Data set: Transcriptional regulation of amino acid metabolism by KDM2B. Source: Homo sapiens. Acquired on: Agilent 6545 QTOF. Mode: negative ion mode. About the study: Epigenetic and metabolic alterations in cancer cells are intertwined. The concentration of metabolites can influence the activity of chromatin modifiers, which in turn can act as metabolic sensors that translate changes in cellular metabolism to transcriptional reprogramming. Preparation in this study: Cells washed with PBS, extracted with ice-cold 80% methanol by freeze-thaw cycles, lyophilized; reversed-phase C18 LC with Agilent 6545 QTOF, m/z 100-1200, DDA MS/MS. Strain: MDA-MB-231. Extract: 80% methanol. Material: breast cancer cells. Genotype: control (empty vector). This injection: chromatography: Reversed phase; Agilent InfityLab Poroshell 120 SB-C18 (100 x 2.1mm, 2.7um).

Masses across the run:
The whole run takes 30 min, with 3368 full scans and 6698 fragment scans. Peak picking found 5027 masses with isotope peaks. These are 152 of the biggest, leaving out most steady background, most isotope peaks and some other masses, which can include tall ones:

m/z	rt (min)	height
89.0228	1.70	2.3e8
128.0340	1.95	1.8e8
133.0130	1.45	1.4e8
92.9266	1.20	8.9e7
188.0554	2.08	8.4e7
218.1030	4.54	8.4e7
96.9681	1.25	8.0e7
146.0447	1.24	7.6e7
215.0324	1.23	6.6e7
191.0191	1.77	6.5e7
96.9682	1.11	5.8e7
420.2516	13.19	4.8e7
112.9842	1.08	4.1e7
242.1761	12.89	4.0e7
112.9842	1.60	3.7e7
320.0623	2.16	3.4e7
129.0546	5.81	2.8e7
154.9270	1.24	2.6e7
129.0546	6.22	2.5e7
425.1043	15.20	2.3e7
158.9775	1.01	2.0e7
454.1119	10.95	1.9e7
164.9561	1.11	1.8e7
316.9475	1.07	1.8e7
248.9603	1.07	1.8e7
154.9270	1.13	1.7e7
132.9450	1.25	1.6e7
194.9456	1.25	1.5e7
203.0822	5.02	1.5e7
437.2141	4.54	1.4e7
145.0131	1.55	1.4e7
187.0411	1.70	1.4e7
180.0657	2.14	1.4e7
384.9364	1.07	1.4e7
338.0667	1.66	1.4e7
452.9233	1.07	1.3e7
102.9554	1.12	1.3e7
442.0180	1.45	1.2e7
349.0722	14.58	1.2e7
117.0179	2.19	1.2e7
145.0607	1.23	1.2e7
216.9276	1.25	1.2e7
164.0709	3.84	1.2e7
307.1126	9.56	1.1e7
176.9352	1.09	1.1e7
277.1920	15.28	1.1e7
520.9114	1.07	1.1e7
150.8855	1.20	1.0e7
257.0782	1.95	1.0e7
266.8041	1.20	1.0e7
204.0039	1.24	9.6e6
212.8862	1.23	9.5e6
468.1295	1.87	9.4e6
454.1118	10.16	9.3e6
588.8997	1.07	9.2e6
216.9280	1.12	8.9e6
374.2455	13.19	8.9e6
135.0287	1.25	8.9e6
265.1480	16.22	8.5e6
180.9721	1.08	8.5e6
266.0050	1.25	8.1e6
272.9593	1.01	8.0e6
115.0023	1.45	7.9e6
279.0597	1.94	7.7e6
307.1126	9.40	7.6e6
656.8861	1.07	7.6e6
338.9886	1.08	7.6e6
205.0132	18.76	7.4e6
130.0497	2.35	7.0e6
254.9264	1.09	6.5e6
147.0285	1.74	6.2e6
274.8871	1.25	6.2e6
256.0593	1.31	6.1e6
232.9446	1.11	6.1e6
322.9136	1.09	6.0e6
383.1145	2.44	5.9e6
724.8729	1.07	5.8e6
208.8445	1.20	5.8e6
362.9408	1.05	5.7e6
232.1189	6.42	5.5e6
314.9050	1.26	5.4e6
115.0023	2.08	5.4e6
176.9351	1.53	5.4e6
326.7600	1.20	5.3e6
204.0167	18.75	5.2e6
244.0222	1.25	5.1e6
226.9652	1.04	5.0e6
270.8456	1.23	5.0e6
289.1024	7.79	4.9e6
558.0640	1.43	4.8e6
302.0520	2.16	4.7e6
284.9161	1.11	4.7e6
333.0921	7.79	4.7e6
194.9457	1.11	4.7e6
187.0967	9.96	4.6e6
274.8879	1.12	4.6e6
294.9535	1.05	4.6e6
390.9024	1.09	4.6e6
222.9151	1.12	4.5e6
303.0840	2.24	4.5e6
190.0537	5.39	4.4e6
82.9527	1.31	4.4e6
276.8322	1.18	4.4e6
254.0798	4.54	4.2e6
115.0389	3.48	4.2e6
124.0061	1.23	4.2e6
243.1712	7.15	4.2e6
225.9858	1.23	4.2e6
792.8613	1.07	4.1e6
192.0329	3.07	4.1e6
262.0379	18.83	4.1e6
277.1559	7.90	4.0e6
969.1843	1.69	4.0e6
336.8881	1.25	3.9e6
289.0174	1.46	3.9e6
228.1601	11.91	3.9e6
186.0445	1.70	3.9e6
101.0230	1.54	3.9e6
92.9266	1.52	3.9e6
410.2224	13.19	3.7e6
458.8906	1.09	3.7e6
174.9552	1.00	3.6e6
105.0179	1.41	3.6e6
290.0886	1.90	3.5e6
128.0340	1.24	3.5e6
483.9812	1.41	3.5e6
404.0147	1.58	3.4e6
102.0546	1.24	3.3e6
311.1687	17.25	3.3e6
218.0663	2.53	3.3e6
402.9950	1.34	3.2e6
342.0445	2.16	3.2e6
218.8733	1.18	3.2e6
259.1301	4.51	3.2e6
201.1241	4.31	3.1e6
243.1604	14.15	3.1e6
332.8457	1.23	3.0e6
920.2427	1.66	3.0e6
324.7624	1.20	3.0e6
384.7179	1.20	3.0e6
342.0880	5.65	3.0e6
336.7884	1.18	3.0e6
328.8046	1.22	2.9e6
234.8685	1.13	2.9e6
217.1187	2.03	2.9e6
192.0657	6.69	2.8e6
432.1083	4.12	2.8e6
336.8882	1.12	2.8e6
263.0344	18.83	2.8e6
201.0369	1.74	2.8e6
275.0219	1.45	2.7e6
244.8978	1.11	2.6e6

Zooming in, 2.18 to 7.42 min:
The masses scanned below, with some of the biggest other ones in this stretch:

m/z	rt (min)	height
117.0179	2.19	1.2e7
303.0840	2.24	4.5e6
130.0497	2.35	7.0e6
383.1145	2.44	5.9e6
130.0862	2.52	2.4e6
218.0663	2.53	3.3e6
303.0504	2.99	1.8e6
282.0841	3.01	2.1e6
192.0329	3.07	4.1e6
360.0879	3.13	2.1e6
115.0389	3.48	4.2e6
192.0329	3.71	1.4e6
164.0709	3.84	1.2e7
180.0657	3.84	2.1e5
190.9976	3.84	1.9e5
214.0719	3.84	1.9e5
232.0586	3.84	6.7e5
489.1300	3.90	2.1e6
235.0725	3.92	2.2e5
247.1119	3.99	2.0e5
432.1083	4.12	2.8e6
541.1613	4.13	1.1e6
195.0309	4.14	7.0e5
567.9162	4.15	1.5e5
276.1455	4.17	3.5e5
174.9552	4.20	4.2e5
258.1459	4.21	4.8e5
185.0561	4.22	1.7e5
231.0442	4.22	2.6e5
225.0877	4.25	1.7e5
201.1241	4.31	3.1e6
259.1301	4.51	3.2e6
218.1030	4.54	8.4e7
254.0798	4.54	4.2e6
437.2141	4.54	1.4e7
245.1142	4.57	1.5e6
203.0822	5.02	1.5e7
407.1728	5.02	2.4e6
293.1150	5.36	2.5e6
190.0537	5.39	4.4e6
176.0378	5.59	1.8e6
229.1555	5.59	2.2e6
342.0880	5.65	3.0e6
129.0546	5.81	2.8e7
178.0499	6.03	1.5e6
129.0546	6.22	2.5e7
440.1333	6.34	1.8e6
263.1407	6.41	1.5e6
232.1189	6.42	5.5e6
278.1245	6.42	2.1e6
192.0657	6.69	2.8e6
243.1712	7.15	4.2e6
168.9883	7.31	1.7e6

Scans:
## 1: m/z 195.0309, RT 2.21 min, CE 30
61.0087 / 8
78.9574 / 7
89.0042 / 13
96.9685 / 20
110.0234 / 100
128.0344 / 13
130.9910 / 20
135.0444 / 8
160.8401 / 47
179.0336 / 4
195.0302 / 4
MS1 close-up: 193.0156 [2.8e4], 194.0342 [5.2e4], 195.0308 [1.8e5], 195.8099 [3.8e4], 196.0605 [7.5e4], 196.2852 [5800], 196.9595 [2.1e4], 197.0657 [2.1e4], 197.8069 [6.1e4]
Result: No annotation.

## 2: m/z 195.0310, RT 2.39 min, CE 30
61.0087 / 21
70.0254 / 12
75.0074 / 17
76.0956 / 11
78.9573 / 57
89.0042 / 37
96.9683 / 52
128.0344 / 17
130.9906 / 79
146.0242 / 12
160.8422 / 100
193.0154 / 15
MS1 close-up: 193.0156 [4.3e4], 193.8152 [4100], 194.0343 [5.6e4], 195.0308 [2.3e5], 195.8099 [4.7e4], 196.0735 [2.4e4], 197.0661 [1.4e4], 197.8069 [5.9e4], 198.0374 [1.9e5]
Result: Unknown.

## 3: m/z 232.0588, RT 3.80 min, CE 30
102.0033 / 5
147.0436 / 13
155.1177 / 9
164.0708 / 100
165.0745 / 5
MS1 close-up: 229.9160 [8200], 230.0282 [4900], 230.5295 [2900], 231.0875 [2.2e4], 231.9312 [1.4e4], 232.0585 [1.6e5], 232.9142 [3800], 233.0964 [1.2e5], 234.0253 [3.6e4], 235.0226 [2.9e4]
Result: Likely Phenylalanine, NC(Cc1ccccc1)C(=O)O (C9H11NO2, [M-H+HCOONa]-). Estimated probability 0.88. Likely class: Carboxylic acids and derivatives. This ion alone may not settle the call.
Fragment ions: 147.0436 C9H7O2- (*C(Cc1ccccc1)C(=O)O); 164.0708 C9H10NO2- (loss of CHNaO2)

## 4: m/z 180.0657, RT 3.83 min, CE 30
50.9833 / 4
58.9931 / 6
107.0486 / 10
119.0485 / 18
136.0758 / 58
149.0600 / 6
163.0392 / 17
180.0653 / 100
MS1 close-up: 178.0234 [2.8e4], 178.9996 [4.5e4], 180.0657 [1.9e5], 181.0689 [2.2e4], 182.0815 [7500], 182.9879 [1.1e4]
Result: C9H10NO3-; most likely C9H11NO3 as [M-H]-. No structure assigned. Estimated probability 0.87.
Fragment ions: 107.0486 C7H7O- (loss of C2H3NO2); 119.0485 C8H7O- (loss of CH3NO2); 136.0758 C8H10NO- (loss of CO2); 163.0392 C9H7O3- (loss of NH3); 180.0653 precursor

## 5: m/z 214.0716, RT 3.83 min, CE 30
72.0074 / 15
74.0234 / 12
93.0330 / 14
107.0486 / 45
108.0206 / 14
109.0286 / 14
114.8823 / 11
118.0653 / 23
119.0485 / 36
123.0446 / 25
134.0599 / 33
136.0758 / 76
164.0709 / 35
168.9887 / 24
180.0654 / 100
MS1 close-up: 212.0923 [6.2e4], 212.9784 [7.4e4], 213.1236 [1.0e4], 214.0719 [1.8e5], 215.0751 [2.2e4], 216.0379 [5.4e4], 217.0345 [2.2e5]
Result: Candidate ion formulas, none certain: C9H12NO5-, score 0.73. Top candidate: [M-H]- of C9H13NO5. If C9H12NO5-: assigned product ions: 136.0758 C8H10NO-, 134.0599 C8H8NO-, 123.0446 C7H7O2-, 119.0485 C8H7O-, 118.0653 C8H8N-, 109.0286 C6H5O2-, 107.0486 C7H7O-, 93.0330 C6H5O-, 74.0234 C2H4NO2-.

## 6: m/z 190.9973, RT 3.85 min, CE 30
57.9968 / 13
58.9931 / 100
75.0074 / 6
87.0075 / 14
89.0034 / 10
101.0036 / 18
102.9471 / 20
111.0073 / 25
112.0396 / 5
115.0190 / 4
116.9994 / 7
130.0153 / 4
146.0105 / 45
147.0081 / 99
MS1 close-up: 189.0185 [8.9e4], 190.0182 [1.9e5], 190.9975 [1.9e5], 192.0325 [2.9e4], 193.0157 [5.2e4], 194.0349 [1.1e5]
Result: Unassigned.

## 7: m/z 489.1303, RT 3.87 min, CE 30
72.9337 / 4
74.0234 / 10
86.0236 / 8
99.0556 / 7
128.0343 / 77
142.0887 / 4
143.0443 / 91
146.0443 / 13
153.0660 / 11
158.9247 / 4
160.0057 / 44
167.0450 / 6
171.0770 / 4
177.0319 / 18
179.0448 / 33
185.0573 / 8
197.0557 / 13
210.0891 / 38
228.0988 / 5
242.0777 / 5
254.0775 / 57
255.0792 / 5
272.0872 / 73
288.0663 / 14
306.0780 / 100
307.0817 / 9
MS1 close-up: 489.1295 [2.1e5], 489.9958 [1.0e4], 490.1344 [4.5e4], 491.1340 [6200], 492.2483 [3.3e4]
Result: Candidate ion formulas, none certain: C18H25N4O10S-, score 0.26.

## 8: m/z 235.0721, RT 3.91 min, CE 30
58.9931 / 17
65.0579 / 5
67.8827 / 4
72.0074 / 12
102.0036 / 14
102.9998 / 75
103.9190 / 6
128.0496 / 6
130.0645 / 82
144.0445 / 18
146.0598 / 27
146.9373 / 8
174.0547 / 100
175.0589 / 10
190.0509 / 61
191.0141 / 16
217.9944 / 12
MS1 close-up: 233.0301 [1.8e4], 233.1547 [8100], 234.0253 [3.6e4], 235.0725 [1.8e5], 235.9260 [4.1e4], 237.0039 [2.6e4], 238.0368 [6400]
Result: Not annotated.

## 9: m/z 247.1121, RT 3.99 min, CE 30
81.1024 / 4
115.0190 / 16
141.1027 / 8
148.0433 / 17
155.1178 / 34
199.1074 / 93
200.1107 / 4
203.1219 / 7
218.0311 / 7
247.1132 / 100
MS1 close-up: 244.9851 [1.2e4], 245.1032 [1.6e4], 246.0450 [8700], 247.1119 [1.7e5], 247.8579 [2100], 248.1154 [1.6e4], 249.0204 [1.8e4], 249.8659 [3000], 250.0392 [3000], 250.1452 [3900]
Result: Neutral losses: CH4S to 199.1074. Candidate ion formulas, none certain: C10H19N2O3S-, score 0.40.

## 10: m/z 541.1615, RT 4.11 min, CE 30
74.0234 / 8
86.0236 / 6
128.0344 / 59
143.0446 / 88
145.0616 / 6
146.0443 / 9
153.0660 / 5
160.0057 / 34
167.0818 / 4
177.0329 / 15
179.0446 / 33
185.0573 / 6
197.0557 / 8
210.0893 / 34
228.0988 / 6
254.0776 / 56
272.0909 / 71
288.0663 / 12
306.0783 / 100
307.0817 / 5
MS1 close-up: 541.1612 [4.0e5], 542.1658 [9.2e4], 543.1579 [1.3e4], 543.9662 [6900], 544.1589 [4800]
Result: C22H29N4O10S-; most likely C22H30N4O10S as [M-H]-. No structure assigned. Estimated probability 0.82. Likely class: Carboxylic acids and derivatives.
Fragment ions: 74.0234 C2H4NO2-; 86.0236 C3H4NO2-; 128.0344 C5H6NO3-; 143.0446 C5H7N2O3-; 146.0443 C5H8NO4-; 153.0660 C7H9N2O2-; 160.0057 C5H6NO3S-; 167.0818 C8H11N2O2-; 179.0446 C8H7N2O3-; 197.0557 C8H9N2O4-; 210.0893 C6H16N3O3S-; 272.0909 C15H14NO4-; 306.0783 C15H16NO4S-

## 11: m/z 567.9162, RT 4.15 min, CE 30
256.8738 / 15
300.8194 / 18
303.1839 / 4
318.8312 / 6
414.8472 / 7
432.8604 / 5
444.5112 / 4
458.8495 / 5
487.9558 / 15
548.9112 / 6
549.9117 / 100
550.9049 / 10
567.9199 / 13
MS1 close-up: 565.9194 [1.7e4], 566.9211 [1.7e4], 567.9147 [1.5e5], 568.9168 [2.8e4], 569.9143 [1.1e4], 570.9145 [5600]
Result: Reads as inorganic or metal-containing ion. Estimated probability 0.80.

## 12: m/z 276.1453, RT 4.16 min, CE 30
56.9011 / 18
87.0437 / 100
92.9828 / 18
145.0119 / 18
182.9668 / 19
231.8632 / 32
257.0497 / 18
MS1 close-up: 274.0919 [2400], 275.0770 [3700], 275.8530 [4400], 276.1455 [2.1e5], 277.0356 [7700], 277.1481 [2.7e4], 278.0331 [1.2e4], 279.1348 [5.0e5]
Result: Best ion formula, uncertain: C12H22NO6-. Estimated probability 0.86.
Fragment ions: 87.0437 C4H7O2-

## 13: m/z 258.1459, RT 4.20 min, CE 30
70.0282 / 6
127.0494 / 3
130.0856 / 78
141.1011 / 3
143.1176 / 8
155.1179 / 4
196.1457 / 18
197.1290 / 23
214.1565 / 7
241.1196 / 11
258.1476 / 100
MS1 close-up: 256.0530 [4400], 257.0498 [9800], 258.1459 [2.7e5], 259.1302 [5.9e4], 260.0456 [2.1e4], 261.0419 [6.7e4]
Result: Candidate ion formulas, none certain: C11H20N3O4-, score 0.79. Top candidate: [M-H]- of C11H21N3O4. If C11H20N3O4-: fragment formulas: 155.1179 C8H15N2O-, 143.1176 C7H15N2O-, 141.1011 C7H13N2O-, 130.0856 C6H12NO2-, 127.0494 C5H7N2O2-, 70.0282 C3H4NO-.

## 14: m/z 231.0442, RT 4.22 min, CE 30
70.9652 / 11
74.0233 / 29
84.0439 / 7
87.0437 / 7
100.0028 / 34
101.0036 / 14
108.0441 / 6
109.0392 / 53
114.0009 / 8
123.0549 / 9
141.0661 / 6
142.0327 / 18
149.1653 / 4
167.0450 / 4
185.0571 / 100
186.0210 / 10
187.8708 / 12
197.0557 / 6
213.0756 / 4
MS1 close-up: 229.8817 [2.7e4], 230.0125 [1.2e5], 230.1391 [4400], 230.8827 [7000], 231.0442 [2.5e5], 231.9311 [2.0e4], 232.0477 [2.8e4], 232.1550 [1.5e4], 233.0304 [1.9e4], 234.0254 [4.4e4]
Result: The ion is C8H11N2O4S-. This scan alone may not settle the call.

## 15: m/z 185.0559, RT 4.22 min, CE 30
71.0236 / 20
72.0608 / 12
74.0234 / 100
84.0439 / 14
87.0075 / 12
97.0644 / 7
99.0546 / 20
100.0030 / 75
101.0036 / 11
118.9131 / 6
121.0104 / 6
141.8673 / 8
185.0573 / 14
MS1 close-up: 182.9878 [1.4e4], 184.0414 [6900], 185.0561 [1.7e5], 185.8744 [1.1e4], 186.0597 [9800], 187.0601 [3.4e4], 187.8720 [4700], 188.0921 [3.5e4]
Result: C7H9N2O4-; most likely C7H10N2O4 as [M-H]-. No structure assigned. Estimated probability 0.96. Likely class: Carboxylic acids and derivatives.
Fragment ions: 71.0236 C2H3N2O-; 74.0234 C2H4NO2-; 84.0439 C4H6NO-; 87.0075 C3H3O3- (loss of C4H6N2O); 97.0644 C6H9O- (loss of CN2O3); 99.0546 C4H7N2O- (loss of C3H2O3); 100.0030 C3H2NO3- (loss of C4H7NO)

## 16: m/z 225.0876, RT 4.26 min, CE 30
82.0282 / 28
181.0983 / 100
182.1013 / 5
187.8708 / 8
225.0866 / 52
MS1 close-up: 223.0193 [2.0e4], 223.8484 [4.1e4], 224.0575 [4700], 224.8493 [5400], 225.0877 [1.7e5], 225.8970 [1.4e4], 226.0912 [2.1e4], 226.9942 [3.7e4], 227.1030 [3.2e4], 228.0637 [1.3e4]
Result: The ion is C10H13N2O4-. This scan alone may not settle the call.

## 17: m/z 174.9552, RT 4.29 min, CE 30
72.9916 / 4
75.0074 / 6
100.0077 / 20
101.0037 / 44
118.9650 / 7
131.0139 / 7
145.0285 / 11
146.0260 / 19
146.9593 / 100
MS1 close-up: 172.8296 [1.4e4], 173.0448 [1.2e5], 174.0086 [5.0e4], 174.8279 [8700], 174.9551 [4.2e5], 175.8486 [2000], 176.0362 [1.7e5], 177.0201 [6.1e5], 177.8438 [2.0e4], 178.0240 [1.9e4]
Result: Neutral losses: CO to 146.9593.

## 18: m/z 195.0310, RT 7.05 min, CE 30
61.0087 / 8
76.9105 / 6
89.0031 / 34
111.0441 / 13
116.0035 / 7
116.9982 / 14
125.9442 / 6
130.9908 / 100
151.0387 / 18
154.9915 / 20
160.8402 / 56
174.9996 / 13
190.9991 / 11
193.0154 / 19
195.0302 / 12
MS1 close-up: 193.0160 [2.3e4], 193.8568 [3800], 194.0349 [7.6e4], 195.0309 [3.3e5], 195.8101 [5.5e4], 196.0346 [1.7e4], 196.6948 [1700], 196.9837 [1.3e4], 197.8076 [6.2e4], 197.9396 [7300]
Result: Neutral losses: CO2 to 151.0387.

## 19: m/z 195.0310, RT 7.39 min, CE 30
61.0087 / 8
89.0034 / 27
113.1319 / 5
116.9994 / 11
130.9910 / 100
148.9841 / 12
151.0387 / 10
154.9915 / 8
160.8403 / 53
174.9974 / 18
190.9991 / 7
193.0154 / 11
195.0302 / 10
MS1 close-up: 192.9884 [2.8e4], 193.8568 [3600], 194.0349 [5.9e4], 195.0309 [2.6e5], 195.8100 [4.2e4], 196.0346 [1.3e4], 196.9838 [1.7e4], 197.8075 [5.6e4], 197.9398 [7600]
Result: Neutral losses: CO2 to 151.0387.

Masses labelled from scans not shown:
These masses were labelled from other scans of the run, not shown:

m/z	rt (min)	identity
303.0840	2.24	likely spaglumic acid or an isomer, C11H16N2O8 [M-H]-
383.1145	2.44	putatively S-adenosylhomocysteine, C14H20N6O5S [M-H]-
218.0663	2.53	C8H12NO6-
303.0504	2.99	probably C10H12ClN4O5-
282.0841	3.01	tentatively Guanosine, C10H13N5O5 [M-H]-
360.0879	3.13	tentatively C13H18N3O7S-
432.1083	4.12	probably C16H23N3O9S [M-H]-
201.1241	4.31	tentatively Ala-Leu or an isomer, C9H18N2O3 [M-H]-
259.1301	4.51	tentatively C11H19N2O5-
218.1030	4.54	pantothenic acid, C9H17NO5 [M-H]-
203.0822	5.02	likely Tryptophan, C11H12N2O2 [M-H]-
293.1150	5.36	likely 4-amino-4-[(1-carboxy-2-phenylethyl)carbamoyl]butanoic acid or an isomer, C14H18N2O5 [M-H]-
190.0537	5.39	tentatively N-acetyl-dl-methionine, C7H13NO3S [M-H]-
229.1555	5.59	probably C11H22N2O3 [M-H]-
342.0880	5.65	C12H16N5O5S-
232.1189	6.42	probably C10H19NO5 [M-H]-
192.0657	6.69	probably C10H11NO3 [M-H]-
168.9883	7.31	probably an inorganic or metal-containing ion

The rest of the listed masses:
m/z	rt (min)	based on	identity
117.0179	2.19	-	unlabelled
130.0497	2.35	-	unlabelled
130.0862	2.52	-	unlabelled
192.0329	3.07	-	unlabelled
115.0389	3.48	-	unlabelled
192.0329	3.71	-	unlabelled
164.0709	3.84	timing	probably [M-H]- of the molecule that gives 232.0586 (likely Phenylalanine)
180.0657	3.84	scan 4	probably C9H11NO3 [M-H]-
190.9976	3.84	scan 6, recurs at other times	unlabelled (perhaps background, or a peak's tail)
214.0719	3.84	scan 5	unlabelled
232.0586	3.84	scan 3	likely Phenylalanine, C9H11NO2 [M-H+HCOONa]-
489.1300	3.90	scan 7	unlabelled
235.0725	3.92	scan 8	unlabelled
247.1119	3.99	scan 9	unlabelled
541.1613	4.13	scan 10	probably C22H30N4O10S [M-H]-
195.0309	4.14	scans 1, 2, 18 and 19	unlabelled
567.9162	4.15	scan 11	probably an inorganic or metal-containing ion
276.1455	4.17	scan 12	tentatively C12H22NO6-
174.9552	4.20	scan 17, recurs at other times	unlabelled (perhaps background, or a peak's tail)
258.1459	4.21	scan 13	unlabelled
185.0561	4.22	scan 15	probably C7H10N2O4 [M-H]-
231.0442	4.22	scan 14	probably C8H11N2O4S-
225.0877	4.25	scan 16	probably C10H13N2O4-
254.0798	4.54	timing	probably [M+Cl]- of the molecule that gives 218.1030 (pantothenic acid)
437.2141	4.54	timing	probably [2M-H]- of the molecule that gives 218.1030 (pantothenic acid)
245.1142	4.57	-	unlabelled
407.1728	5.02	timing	probably [2M-H]- of the molecule that gives 203.0822 (likely Tryptophan)
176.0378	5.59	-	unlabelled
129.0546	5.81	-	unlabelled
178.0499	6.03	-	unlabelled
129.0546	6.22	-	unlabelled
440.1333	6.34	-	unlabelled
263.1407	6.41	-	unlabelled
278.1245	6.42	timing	probably [M+HCOO]- of the molecule that gives 232.1189 (C10H19NO5)
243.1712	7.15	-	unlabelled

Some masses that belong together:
- At 3.84 min, 2 masses probably come from one molecule, likely Phenylalanine (C9H11NO2): 232.0586 [M-H+HCOONa]- and 164.0709 [M-H]-.
- At 4.54 min, 3 masses probably come from one molecule, pantothenic acid (C9H17NO5): 218.1030 [M-H]-, 254.0798 [M+Cl]- and 437.2141 [2M-H]-.
- At 5.02 min, 2 masses probably come from one molecule, likely Tryptophan (C11H12N2O2): 203.0822 [M-H]- and 407.1728 [2M-H]-.
- At 6.42 min, 2 masses probably come from one molecule, C10H19NO5: 232.1189 [M-H]- and 278.1245 [M+HCOO]-.